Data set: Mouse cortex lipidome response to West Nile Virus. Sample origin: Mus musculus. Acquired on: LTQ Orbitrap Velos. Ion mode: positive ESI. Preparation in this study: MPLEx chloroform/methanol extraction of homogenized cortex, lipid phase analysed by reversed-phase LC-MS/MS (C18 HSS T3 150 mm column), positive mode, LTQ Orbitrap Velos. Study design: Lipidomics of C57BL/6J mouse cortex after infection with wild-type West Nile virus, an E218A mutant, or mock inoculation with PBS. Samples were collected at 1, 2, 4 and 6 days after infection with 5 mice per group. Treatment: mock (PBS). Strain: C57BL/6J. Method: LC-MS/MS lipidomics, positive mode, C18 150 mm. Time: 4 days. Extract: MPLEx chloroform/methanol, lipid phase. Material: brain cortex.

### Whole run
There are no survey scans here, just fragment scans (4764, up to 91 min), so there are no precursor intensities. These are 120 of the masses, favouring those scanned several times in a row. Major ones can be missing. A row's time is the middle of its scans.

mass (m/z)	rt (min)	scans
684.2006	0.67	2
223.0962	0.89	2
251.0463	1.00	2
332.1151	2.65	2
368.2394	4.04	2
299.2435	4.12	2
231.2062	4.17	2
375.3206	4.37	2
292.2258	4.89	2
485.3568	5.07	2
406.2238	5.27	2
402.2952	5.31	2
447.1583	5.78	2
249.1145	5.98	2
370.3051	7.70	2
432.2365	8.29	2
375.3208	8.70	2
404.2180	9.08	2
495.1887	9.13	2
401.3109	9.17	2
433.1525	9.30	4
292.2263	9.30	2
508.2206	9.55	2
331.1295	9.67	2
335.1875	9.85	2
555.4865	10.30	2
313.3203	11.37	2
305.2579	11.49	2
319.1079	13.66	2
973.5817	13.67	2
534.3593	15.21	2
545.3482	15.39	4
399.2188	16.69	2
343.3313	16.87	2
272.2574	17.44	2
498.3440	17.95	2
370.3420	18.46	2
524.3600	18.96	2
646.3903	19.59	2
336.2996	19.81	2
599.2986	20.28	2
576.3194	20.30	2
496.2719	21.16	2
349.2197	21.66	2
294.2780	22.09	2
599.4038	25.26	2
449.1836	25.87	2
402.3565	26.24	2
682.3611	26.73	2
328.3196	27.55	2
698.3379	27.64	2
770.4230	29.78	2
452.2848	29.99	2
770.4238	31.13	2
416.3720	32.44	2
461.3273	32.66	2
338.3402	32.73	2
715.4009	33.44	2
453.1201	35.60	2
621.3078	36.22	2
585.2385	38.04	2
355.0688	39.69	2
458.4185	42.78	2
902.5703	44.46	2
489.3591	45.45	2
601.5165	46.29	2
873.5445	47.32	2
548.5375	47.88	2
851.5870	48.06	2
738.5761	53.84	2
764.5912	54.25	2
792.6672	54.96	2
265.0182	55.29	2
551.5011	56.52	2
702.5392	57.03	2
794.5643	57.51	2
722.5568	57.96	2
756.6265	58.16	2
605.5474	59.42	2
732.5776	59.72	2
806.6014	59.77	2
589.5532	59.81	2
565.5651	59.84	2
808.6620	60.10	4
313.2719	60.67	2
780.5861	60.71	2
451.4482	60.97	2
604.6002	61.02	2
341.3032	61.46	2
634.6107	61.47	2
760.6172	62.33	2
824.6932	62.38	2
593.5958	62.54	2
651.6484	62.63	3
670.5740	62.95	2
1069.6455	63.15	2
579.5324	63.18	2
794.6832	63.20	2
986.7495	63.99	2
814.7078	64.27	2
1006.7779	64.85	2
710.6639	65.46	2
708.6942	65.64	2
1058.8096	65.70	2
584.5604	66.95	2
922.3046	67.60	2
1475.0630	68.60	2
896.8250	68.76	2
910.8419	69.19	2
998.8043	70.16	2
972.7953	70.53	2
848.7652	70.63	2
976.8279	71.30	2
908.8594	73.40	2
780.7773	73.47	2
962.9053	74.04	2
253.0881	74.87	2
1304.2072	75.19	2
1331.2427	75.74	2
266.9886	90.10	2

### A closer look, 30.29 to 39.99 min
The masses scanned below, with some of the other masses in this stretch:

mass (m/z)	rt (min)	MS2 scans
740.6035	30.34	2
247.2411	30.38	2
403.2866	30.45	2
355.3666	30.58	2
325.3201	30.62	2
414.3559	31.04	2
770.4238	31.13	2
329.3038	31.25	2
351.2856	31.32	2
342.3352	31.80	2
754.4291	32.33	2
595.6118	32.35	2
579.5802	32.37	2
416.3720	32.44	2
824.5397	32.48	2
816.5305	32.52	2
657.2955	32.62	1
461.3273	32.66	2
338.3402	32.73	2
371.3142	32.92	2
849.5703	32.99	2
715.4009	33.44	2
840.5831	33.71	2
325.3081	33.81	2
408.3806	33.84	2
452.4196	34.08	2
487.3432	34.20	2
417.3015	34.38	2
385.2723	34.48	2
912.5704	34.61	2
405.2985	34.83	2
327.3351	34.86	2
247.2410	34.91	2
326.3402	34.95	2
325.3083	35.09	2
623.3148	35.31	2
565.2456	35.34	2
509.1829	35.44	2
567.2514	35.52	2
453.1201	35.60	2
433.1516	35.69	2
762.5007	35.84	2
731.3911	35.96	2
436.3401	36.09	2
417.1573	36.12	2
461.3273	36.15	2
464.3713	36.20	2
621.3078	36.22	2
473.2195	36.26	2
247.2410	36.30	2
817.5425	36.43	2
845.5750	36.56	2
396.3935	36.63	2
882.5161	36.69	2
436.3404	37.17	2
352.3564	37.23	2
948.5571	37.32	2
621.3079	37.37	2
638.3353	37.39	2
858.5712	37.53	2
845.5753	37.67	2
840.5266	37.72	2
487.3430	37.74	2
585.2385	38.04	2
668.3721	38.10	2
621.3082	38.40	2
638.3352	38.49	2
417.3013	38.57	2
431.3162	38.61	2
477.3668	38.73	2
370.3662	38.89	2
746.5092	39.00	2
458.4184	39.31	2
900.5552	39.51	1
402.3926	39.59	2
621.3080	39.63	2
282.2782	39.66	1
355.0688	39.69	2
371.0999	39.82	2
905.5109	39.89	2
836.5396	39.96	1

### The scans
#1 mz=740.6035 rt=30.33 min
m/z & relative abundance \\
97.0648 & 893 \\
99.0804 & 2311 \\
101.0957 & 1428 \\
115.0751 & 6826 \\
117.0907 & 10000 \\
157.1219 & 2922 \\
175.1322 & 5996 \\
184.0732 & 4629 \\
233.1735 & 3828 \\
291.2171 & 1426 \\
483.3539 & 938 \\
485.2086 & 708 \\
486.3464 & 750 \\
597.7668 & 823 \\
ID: Small ions: 157.1219 C9H17O2+, 117.0907 C6H13O2+, 115.0751 C6H11O2+, 99.0804 C6H11O+, 97.0648 C6H9O+. Ranked ion formulas (unconfirmed): C43H82NO8+ 0.12. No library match.

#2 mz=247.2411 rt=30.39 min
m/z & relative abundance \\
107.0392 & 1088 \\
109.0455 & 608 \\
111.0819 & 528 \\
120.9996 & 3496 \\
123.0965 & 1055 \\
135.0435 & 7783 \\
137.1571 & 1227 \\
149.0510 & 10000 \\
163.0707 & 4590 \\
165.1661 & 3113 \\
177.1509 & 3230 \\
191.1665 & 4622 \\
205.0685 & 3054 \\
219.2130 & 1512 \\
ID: Ion formula C18H31+; adduct and structure open. A better scan would help confirm this. Some main peaks are unassigned, so the spectrum may be mixed.

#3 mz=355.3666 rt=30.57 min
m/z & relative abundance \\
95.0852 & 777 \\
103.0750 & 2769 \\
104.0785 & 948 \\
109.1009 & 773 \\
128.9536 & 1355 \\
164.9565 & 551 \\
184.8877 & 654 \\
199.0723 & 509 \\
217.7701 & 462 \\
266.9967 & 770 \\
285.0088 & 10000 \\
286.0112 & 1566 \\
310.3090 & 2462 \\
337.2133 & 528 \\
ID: Reads as siloxane background ion. (p = 0.95)

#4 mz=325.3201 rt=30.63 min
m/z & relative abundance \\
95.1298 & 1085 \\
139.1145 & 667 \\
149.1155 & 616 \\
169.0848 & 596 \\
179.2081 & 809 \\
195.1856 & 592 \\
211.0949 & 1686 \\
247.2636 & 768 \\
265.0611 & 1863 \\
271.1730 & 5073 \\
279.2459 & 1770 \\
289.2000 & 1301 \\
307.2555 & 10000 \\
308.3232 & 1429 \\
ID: Tentative composition C20H41N2O+. This ion alone may not settle the call. Some main peaks are unassigned, so the spectrum may be mixed.

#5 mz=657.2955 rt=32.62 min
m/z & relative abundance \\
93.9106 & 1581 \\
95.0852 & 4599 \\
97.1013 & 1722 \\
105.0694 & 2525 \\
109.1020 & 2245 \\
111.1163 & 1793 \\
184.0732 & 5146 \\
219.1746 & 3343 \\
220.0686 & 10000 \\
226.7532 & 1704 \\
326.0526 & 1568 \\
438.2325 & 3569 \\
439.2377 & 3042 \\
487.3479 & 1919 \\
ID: Small ions: 111.1163 C8H15+, 105.0694 C8H9+, 97.1013 C7H13+, 95.0852 C7H11+. Formula: undetermined. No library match.

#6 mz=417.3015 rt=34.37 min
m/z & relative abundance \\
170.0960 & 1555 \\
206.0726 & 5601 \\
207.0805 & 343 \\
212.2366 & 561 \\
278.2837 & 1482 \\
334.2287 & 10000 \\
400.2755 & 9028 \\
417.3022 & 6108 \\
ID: Mass differences fit NH3 to 400.2755. Small ions: 170.0960 C12H12N+. Ranked ion formulas (unconfirmed): C26H42ClN2+ 0.47. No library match.

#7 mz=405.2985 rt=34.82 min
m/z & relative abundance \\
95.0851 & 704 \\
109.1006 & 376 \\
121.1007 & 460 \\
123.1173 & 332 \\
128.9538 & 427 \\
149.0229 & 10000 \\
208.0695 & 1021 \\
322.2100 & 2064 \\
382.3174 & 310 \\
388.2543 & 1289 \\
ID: Tentative composition C25H41O4+. (p = 0.66).
Annotated peaks:
  95.0851 C7H11+
  121.1007 C9H13+
  149.0229 C8H5O3+

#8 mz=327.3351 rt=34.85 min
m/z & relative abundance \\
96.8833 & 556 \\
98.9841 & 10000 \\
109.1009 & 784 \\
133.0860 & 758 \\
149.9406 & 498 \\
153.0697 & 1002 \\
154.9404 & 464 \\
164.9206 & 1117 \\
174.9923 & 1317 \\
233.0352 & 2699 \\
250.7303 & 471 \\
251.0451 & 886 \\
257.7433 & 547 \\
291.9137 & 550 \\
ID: Small ions: 109.1009 C8H13+. Formula: undetermined. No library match.

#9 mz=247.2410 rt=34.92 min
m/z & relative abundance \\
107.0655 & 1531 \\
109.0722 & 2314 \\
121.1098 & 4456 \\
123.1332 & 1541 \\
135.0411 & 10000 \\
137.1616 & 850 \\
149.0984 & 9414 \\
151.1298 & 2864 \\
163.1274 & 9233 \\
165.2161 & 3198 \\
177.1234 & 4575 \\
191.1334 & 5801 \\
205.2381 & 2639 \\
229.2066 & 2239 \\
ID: Ion formula C18H31+; adduct and structure open. A better scan would help confirm this. Some main peaks are unassigned, so the spectrum may be mixed.

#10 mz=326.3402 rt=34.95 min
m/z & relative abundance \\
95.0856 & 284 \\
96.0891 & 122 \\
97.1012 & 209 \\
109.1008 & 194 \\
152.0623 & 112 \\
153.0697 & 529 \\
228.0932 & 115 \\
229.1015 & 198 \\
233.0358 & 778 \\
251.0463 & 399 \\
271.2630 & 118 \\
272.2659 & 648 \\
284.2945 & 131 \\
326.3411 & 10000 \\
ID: Tentative composition C21H44NO+. A better scan would help confirm this.

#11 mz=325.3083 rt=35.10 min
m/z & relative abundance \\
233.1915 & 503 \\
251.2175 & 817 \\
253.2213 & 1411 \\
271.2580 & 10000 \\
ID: Ion formula C21H41O2+; adduct and structure open. A better scan would help confirm this. Some main peaks are unassigned, so the spectrum may be mixed.

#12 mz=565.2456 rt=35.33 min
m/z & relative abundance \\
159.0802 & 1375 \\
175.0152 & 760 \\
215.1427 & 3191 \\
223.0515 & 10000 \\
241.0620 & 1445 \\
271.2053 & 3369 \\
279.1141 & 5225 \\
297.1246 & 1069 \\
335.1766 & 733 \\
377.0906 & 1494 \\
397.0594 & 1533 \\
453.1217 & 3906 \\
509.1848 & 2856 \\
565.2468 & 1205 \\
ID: Tentative composition C29H43O7P2+. (p = 0.58).
Annotated peaks:
  159.0802 C11H11O+
  175.0152 C6H8O4P+
  215.1427 C15H19O+
  223.0515 C11H12O3P+
  241.0620 C11H14O4P+
  271.2053 C19H27O+
  279.1141 C15H20O3P+
  297.1246 C15H22O4P+
  335.1766 C19H28O3P+
  377.0906 C15H23O7P2+ (loss of C14H20)
  397.0594 C17H19O7P2+ (loss of C12H24)
  453.1217 C21H27O7P2+ (loss of C8H16)
  509.1848 C25H35O7P2+ (loss of C4H8)
  565.2468 C29H43O7P2+ precursor

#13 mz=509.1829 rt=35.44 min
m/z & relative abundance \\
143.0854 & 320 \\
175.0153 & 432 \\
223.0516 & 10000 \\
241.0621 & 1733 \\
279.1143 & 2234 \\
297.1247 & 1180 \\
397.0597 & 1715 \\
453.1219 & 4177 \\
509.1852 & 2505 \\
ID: Reads as metal adduct ion. (p = 0.66)

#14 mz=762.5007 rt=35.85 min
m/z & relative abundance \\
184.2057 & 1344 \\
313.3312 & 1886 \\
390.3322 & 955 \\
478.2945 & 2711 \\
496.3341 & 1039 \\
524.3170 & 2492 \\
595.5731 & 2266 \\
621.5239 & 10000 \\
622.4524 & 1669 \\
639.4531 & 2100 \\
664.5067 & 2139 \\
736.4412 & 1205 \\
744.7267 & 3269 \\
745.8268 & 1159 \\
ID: A weak lead: PE 36:4, C41H74NO8P, [M+Na]+. (p = 0.58).
Annotated peaks:
  184.2057 C12H26N+
  390.3322 C23H45NNaO2+
  664.5067 C39H71NO5P+ (loss of C2H3NaO3)

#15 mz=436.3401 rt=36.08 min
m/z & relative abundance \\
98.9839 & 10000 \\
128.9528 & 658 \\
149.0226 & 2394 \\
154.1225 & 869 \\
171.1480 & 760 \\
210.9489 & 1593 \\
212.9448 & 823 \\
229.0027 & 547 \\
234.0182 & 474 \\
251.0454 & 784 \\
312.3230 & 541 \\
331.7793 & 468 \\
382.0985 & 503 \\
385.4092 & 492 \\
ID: Tentative composition C26H46NO4+. A better scan would help confirm this. Some main peaks are unassigned, so the spectrum may be mixed.

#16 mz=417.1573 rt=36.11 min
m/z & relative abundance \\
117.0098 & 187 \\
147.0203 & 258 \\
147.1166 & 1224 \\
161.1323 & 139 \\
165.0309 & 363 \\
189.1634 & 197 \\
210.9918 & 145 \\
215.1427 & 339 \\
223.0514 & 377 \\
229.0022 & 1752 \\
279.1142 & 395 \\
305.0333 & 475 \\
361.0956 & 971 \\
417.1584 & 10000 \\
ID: Likely formula C19H30O6P2 ([M+H]+, ion C19H31O6P2+). (p = 0.81).
Annotated peaks:
  147.0203 C5H8O3P+
  147.1166 C11H15+
  161.1323 C12H17+
  189.1634 C14H21+
  210.9918 C5H9O5P2+
  215.1427 C15H19O+
  223.0514 C11H12O3P+ (loss of C8H19O3P)
  229.0022 C5H11O6P2+ (loss of C14H20)
  279.1142 C15H20O3P+ (loss of C4H11O3P)
  305.0333 C11H15O6P2+ (loss of C8H16)
  361.0956 C15H23O6P2+ (loss of C4H8)
  417.1584 C19H31O6P2+ precursor
Possible structures for C19H30O6P2 [M+H]+ (probability):
  CC(C)(C)c1ccc(OP2OCC3(COP(O)OC3)CO2)c(C(C)(C)C)c1 50%
  other 50%

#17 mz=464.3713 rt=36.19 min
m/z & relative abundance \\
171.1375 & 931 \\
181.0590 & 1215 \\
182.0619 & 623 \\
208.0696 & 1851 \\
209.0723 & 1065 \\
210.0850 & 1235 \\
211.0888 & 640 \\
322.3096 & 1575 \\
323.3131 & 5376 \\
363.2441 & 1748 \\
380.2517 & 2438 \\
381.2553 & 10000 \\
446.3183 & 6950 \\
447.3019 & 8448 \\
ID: Ion formula C28H50NO4+; adduct and structure open. A better scan would help confirm this. Some main peaks are unassigned, so the spectrum may be mixed.

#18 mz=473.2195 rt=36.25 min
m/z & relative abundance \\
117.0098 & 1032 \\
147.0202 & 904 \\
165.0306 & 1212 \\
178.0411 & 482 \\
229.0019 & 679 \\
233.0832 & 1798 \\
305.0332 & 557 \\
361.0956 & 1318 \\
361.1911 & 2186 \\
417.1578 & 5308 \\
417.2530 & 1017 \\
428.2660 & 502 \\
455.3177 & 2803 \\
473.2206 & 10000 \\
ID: Mass differences fit C4H8 to 417.1578. Formula: undetermined. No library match.

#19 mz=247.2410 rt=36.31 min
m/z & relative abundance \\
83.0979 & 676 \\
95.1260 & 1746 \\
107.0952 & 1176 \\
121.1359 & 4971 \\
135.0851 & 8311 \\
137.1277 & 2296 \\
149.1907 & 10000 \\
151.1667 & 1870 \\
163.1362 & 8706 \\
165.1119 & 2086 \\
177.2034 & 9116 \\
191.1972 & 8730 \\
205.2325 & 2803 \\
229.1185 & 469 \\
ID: Ion formula C18H31+; adduct and structure open. A better scan would help confirm this. Some main peaks are unassigned, so the spectrum may be mixed.

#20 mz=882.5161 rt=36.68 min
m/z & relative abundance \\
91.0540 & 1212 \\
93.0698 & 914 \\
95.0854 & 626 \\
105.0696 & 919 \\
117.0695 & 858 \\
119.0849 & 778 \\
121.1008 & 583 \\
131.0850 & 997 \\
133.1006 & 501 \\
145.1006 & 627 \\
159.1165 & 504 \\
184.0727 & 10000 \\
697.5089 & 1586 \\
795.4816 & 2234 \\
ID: Small ions: 159.1165 C12H15+, 145.1006 C11H13+, 133.1006 C10H13+, 131.0850 C10H11+, 121.1008 C9H13+, 119.0849 C9H11+, 117.0695 C9H9+, 105.0696 C8H9+, 95.0854 C7H11+, 93.0698 C7H9+, 91.0540 C7H7+. Formula: undetermined. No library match.

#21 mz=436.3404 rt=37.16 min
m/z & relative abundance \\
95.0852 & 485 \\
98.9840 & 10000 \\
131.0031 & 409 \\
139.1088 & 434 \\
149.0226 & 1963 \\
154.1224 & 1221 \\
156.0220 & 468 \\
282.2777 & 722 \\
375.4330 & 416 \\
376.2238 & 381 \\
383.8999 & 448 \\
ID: Tentative composition C26H46NO4+. A better scan would help confirm this. Some main peaks are unassigned, so the spectrum may be mixed.

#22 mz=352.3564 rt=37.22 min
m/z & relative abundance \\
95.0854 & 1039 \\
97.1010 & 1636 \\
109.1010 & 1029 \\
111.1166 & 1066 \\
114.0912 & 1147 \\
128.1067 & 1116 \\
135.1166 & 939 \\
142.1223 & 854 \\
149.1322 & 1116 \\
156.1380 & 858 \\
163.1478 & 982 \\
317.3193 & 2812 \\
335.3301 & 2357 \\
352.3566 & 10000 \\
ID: A weak lead: FA 23:1 amide, C23H45NO, [M+H]+. (p = 0.52).
Annotated peaks:
  95.0854 C7H11+
  97.1010 C7H13+
  109.1010 C8H13+
  111.1166 C8H15+
  114.0912 C6H12NO+
  128.1067 C7H14NO+
  135.1166 C10H15+
  142.1223 C8H16NO+
  149.1322 C11H17+
  156.1380 C9H18NO+ (loss of C14H28)
  163.1478 C12H19+
  317.3193 C23H41+ (loss of H2O + NH3)
  335.3301 C23H43O+ (loss of NH3)
  352.3566 C23H46NO+ precursor

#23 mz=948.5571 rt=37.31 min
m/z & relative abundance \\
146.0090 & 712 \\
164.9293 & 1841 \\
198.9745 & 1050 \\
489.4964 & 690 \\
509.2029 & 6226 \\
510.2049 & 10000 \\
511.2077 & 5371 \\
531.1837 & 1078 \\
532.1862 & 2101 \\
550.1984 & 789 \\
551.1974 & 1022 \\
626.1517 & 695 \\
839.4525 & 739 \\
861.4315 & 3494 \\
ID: Tentative composition C51H83NO13P+. This ion alone may not settle the call. (p = 0.55).
Annotated peaks:
  511.2077 C25H36O9P+
  532.1862 C27H33O9P+•

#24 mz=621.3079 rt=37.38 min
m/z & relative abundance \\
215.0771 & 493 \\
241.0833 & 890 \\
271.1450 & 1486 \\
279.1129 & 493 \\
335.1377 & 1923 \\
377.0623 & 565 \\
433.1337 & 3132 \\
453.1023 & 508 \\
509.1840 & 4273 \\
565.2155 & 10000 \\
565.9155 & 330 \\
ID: Likely formula C33H50O7P2 ([M+H]+, ion C33H51O7P2+). (p = 0.89). Class: Benzene and substituted derivatives. A better scan would help confirm this.
Annotated peaks:
  271.1450 C14H24O3P+
  335.1377 C11H29O7P2+
  433.1337 C22H27O5P2+ (loss of C11H24O2)
  509.1840 C25H35O7P2+ (loss of C8H16)
Possible structures for C33H50O7P2 [M+H]+ (probability):
  CC(C)(C)c1ccc(OP2OCC3(CO2)COP(=O)(Oc2ccc(C(C)(C)C)cc2C(C)(C)C)OC3)c(C(C)(C)C)c1 29%
  CC(C)(C)c1ccc(OP2(=O)OCC3(CO2)COP(=O)(c2ccc(C(C)(C)C)cc2C(C)(C)C)OC3)c(C(C)(C)C)c1 (in silico) 3%
  other 68%

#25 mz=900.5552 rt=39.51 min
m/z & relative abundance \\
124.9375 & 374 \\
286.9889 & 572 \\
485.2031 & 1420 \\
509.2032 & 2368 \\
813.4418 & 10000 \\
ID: Tentative composition C47H83NO13P+. This ion alone may not settle the call.

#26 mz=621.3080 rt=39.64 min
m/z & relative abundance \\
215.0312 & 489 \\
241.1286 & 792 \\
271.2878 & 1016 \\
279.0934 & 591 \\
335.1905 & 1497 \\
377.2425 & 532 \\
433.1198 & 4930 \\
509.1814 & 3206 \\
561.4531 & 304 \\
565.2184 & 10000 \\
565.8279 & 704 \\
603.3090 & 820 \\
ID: Ion formula C33H51O7P2+; adduct and structure open. A better scan would help confirm this.

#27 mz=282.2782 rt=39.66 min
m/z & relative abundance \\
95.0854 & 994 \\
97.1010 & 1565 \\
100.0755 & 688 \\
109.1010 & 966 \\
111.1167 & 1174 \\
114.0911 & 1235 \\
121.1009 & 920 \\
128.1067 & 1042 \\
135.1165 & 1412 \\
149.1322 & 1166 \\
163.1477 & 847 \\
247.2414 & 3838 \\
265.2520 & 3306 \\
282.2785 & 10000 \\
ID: A weak lead: FA 18:1 amide, C18H35NO, [M+H]+. (p = 0.50).
Annotated peaks:
  95.0854 C7H11+ (loss of C11H25NO)
  97.1010 C7H13+ (loss of C11H23NO)
  100.0755 C5H10NO+ (loss of C13H26)
  109.1010 C8H13+ (loss of C10H23NO)
  111.1167 C8H15+ (loss of C10H21NO)
  114.0911 C6H12NO+ (loss of C12H24)
  121.1009 C9H13+
  128.1067 C7H14NO+ (loss of C11H22)
  135.1165 C10H15+
  149.1322 C11H17+
  247.2414 C18H31+ (loss of H2O + NH3)
  265.2520 C18H33O+ (loss of NH3)
  282.2785 C18H36NO+ precursor

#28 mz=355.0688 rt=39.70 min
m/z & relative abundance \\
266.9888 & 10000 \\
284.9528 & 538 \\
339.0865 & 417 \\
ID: Reads as siloxane background ion. A better scan would help confirm this. (p = 0.93)

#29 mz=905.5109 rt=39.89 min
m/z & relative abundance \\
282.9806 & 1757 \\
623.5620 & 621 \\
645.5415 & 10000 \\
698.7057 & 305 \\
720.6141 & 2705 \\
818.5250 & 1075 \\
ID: Tentative composition C50H76NNaO10P+. What was isolated is the M+1 isotope of that ion.

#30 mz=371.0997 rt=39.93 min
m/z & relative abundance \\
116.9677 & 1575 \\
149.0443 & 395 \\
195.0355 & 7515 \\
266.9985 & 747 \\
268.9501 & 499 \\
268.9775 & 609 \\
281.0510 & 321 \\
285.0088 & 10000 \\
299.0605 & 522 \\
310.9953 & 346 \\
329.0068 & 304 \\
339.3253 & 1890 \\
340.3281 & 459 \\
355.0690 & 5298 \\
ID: Reads as siloxane background ion. A better scan would help confirm this. (p = 0.93)

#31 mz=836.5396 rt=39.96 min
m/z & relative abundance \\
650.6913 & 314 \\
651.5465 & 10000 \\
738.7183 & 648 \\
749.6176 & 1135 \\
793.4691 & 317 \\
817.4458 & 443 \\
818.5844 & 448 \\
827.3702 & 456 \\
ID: Tentative composition C46H79NO10P+.
Annotated peaks:
  651.5465 C40H76O4P+ (loss of C6H3NO6)

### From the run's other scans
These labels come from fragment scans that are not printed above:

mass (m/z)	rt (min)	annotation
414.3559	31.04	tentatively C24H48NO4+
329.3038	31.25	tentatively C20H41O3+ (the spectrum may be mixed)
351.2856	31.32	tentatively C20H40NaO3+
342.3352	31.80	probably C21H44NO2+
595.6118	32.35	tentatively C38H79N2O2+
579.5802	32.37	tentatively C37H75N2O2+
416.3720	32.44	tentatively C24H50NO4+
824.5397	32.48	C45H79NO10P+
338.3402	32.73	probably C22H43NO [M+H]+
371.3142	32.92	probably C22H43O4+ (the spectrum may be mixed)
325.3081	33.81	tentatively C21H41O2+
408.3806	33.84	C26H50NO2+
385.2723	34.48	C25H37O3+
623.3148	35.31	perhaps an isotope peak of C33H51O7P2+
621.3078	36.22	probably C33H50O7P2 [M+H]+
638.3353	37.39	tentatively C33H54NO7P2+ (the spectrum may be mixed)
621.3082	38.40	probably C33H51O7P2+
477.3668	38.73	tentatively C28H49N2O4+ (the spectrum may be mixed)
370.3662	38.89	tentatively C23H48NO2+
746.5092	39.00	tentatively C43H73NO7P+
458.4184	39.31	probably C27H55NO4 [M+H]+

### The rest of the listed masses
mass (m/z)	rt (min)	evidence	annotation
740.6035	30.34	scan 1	no label
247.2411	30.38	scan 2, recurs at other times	probably C18H31+ (the spectrum may be mixed) (perhaps background, or a peak's tail)
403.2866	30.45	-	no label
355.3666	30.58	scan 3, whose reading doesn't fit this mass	no label
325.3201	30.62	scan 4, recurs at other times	tentatively C20H41N2O+ (the spectrum may be mixed) (perhaps background, or a peak's tail)
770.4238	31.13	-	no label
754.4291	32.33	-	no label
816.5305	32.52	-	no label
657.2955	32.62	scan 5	no label
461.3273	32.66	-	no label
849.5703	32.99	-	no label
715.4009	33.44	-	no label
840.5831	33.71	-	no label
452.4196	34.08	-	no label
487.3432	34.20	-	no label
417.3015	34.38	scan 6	no label
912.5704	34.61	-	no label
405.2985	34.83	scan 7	tentatively C25H41O4+
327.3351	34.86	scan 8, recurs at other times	no label (perhaps background, or a peak's tail)
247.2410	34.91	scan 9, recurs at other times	probably C18H31+ (the spectrum may be mixed) (perhaps background, or a peak's tail)
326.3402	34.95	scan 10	tentatively C21H44NO+
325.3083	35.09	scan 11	probably C21H41O2+ (the spectrum may be mixed)
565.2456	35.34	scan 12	tentatively C29H43O7P2+
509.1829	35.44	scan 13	probably a metal adduct ion
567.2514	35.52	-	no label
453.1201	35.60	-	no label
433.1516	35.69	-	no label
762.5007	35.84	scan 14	tentatively PE 36:4, C41H74NO8P [M+Na]+
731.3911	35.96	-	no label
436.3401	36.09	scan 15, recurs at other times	tentatively C26H46NO4+ (the spectrum may be mixed) (perhaps background, or a peak's tail)
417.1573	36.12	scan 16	probably C19H30O6P2 [M+H]+
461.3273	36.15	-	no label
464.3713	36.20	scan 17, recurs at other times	probably C28H50NO4+ (the spectrum may be mixed) (perhaps background, or a peak's tail)
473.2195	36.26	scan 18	no label
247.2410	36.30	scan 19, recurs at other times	probably C18H31+ (the spectrum may be mixed) (perhaps background, or a peak's tail)
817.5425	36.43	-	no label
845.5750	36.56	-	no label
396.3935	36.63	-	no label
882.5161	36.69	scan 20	no label
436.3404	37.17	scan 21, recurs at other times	tentatively C26H46NO4+ (the spectrum may be mixed) (perhaps background, or a peak's tail)
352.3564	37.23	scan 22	tentatively FA 23:1 amide, C23H45NO [M+H]+, usually a lab contaminant
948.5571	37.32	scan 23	tentatively C51H83NO13P+
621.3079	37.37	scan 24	probably C33H50O7P2 [M+H]+
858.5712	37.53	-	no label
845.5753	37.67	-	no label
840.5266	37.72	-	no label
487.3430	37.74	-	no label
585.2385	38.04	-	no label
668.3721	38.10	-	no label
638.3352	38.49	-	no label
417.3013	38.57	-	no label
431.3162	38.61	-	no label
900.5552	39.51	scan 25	tentatively C47H83NO13P+
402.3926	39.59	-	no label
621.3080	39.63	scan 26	probably C33H51O7P2+
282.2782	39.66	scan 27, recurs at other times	tentatively FA 18:1 amide, C18H35NO [M+H]+, usually a lab contaminant (perhaps background, or a peak's tail)
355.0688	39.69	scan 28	probably a siloxane background ion
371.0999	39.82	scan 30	probably a siloxane background ion
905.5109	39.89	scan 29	perhaps an isotope peak of C50H76NNaO10P+
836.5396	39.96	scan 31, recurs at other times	tentatively C46H79NO10P+ (perhaps background, or a peak's tail)